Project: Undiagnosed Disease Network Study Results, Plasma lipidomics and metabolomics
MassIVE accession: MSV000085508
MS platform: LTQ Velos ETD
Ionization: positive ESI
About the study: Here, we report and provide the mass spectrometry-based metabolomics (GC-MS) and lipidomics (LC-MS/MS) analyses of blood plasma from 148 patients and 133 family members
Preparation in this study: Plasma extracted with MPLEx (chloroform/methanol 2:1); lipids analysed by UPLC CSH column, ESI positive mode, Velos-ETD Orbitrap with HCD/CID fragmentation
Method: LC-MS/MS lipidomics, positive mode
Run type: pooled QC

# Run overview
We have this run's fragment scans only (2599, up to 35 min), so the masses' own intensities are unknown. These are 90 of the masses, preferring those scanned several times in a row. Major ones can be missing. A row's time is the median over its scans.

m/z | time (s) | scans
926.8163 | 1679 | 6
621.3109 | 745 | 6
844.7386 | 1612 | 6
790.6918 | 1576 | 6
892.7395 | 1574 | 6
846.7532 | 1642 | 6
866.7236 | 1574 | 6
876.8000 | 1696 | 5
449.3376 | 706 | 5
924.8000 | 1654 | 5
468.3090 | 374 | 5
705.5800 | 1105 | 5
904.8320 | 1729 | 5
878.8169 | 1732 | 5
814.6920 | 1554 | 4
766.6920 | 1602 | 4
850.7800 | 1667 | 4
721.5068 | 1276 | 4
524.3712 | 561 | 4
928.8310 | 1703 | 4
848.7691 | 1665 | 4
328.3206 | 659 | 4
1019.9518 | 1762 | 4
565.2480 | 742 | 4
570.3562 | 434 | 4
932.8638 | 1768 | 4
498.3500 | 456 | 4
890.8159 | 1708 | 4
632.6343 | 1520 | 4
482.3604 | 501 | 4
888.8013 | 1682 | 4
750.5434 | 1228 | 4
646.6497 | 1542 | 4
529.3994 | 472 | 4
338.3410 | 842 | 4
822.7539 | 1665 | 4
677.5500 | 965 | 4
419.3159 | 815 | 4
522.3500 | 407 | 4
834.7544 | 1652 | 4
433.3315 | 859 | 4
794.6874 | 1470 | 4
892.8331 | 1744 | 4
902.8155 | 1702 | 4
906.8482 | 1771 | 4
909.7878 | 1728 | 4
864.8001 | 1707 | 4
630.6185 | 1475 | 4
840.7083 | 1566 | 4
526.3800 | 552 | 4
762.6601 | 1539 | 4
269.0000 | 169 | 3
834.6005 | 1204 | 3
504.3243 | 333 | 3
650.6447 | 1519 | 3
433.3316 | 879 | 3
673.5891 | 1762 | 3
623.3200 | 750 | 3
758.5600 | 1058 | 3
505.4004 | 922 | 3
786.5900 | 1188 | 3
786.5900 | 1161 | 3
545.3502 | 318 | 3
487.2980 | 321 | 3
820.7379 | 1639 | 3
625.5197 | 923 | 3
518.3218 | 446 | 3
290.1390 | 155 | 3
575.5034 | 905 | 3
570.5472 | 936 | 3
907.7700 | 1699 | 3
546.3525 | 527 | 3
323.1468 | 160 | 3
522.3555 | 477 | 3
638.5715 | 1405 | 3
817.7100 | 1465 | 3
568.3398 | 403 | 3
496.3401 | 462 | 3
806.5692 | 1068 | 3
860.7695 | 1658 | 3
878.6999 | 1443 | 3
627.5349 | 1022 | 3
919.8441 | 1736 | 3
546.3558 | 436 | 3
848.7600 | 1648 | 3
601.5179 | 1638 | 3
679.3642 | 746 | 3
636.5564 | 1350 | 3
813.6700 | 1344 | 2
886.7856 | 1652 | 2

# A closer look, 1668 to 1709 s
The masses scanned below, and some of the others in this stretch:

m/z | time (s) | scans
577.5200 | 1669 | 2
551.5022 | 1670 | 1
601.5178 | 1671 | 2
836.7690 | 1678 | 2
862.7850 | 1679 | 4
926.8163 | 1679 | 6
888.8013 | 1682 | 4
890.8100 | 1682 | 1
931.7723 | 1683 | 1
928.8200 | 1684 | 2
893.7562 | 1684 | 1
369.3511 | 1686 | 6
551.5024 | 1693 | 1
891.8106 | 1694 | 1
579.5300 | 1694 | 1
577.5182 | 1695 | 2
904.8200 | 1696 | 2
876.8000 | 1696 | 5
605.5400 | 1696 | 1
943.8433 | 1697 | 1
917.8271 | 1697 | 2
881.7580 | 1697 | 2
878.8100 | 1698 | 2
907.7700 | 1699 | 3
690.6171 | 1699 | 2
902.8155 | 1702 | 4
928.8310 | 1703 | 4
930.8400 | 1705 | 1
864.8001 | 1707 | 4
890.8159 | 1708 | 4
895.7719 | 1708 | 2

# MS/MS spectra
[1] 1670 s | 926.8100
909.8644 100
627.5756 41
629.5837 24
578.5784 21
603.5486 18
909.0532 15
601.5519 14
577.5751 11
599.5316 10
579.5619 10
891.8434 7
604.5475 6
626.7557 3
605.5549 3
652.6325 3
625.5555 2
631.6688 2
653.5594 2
Ion formula C59H106NO6+; adduct and structure open. The selected precursor is its M+2 isotope peak.

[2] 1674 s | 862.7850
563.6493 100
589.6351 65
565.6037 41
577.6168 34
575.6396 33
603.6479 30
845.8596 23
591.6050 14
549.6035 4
Best ion formula, uncertain: C54H104NO6+. This scan alone may not settle the call.
Peaks:
  563.6493 = C40H83+
  591.6050 = C40H79O2+

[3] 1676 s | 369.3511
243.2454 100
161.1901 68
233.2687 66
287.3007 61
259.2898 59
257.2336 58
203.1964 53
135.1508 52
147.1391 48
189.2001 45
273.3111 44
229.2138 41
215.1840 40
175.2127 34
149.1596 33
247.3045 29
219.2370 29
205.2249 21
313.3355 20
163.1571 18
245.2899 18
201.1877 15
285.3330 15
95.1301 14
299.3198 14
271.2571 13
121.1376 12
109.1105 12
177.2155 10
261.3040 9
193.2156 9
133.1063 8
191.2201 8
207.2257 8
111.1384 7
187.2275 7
Ion formula C27H45+; adduct and structure open. This scan alone may not settle the call. Much of the strong signal is not assigned to this ion.

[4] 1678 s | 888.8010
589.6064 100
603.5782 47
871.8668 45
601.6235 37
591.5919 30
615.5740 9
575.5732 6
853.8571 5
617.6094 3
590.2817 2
Best ion formula, uncertain: C56H106NO6+. This scan alone may not settle the call. Much of the strong signal is not assigned to this ion.

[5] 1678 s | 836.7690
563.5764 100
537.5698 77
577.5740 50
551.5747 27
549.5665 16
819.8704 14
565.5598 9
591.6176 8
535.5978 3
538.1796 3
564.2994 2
Best ion formula, uncertain: C52H102NO6+. This scan alone may not settle the call.

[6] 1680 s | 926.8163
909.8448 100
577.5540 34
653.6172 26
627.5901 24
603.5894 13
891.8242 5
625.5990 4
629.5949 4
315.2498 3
Best ion formula, uncertain: C59H108NO6+. Much of the strong signal is not assigned to this ion.

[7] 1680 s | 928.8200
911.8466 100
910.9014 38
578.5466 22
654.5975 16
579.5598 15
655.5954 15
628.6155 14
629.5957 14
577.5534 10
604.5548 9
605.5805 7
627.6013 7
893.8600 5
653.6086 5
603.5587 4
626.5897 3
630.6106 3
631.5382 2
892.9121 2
Best ion formula, uncertain: C59H108NO6+. The selected precursor is its M+2 isotope peak.

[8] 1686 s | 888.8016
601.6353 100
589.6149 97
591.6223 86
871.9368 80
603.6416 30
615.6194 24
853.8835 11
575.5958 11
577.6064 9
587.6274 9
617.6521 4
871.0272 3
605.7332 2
Best ion formula, uncertain: C56H106NO6+.

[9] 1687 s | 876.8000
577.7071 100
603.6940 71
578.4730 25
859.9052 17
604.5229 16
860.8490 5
Ion formula C55H106NO6+; adduct and structure open. This scan alone may not settle the call.

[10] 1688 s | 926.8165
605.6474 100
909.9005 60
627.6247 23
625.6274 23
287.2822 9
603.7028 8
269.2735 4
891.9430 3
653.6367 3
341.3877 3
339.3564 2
Best ion formula, uncertain: C59H108NO6+.
Peaks:
  625.6274 = C44H81O+

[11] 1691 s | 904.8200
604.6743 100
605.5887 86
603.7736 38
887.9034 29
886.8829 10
Best ion formula, uncertain: C57H108NO6+. The selected precursor is its M+2 isotope peak.

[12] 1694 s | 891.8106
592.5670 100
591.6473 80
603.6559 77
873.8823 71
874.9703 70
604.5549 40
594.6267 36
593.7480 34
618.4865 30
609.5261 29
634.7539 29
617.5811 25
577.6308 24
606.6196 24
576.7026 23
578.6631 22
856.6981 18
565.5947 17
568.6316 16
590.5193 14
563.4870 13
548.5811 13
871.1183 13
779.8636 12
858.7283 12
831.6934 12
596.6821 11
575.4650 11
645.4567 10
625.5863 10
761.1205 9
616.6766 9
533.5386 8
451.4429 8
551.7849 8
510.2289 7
Best ion formula, uncertain: C55H107N2O6+. This ion alone may not settle the call.

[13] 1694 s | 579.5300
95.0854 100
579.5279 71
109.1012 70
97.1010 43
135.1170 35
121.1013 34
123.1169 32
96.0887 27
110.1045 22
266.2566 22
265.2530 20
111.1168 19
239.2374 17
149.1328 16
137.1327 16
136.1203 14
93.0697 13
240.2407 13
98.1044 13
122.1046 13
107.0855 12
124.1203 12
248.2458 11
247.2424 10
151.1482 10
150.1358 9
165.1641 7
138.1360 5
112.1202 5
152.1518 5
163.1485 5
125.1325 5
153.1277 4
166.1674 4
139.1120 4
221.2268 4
Low-mass fragments fit 165.1641 C12H21+, 163.1485 C12H19+, 151.1482 C11H19+, 149.1328 C11H17+, 137.1327 C10H17+, 135.1170 C10H15+, 123.1169 C9H15+, 121.1013 C9H13+, 111.1168 C8H15+, 109.1012 C8H13+, 107.0855 C8H11+, 97.1010 C7H13+, 95.0854 C7H11+, 93.0697 C7H9+.

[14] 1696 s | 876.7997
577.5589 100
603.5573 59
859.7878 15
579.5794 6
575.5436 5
Best ion formula, uncertain: C55H106NO6+.

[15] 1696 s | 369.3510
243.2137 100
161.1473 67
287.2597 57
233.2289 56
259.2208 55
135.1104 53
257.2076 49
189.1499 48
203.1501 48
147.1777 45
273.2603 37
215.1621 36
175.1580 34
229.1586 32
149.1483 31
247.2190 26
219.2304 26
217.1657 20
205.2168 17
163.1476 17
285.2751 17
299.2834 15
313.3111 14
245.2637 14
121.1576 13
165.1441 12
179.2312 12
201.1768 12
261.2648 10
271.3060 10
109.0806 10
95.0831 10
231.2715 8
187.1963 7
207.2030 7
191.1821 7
Ion formula C27H45+; adduct and structure open. This scan alone may not settle the call. Much of the strong signal is not assigned to this ion.

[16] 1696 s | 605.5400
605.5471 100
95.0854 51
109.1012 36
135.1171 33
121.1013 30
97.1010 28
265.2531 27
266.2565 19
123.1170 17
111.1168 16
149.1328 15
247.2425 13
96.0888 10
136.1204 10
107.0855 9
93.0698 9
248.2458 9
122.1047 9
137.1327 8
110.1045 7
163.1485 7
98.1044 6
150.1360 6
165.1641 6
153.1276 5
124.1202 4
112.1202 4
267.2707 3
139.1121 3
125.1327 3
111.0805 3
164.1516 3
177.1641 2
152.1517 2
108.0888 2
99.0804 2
Low-mass fragments fit 165.1641 C12H21+, 163.1485 C12H19+, 153.1276 C10H17O+, 149.1328 C11H17+, 139.1121 C9H15O+, 137.1327 C10H17+, 135.1171 C10H15+, 125.1327 C9H17+, 123.1170 C9H15+, 121.1013 C9H13+, 111.1168 C8H15+, 111.0805 C7H11O+, 109.1012 C8H13+, 107.0855 C8H11+, 97.1010 C7H13+, 95.0854 C7H11+, 93.0698 C7H9+. Tentative formulas, best first: C41H69N2O+ 0.15.

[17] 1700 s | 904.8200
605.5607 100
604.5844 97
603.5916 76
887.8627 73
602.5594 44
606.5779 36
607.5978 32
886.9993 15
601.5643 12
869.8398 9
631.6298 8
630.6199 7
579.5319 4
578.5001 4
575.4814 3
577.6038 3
Best ion formula, uncertain: C57H108NO6+. The selected precursor is its M+2 isotope peak.

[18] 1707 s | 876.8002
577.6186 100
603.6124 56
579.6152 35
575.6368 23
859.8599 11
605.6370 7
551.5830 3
Ion formula C55H106NO6+; adduct and structure open. Class: Glycerolipids. This scan alone may not settle the call.

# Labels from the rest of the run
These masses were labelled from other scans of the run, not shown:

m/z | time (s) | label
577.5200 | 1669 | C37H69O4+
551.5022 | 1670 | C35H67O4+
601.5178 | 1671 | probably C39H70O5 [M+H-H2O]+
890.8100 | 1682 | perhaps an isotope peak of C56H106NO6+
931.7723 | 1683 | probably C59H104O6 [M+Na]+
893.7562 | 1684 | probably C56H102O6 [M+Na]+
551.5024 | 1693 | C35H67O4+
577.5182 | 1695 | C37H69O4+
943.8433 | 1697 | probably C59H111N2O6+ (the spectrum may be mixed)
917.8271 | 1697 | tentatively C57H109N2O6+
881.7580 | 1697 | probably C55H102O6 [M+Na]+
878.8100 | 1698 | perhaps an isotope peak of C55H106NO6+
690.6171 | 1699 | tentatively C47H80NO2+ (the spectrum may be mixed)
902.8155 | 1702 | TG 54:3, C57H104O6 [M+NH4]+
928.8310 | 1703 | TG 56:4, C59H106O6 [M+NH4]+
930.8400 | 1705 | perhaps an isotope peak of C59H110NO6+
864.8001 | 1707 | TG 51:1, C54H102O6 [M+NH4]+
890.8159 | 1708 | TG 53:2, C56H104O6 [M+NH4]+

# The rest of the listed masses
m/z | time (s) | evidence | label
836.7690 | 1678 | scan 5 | tentatively C52H102NO6+
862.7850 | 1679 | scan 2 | tentatively C54H104NO6+
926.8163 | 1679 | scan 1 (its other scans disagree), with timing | probably [M+NH4]+ of the molecule that gives 931.7723 (C59H104O6)
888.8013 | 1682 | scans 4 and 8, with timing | probably [M+NH4]+ of the molecule that gives 893.7562 (C56H102O6)
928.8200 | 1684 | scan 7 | perhaps an isotope peak of C59H108NO6+
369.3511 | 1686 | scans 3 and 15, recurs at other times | probably C27H45+ (the spectrum may be mixed) (perhaps background, or a peak's tail)
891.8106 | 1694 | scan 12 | tentatively C55H107N2O6+
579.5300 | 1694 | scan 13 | unknown
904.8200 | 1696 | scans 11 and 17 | perhaps an isotope peak of C57H108NO6+
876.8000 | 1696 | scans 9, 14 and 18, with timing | probably [M+NH4]+ of the molecule that gives 881.7580 (C55H102O6)
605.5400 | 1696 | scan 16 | unknown
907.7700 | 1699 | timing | probably [M+Na]+ of the molecule that gives 902.8155 (TG 54:3)
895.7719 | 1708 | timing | probably [M+Na]+ of the molecule that gives 890.8159 (TG 53:2)

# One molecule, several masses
- At 1683 s, 2 masses probably come from one molecule, C59H104O6: 931.7723 [M+Na]+ and 926.8163 [M+NH4]+.
- At 1684 s, 2 masses probably come from one molecule, C56H102O6: 893.7562 [M+Na]+ and 888.8013 [M+NH4]+.
- At 1697 s, 2 masses probably come from one molecule, C55H102O6: 881.7580 [M+Na]+ and 876.8000 [M+NH4]+.
- At 1702 s, 2 masses probably come from one molecule, TG 54:3 (C57H104O6): 902.8155 [M+NH4]+ and 907.7700 [M+Na]+.
- At 1708 s, 2 masses probably come from one molecule, TG 53:2 (C56H104O6): 890.8159 [M+NH4]+ and 895.7719 [M+Na]+.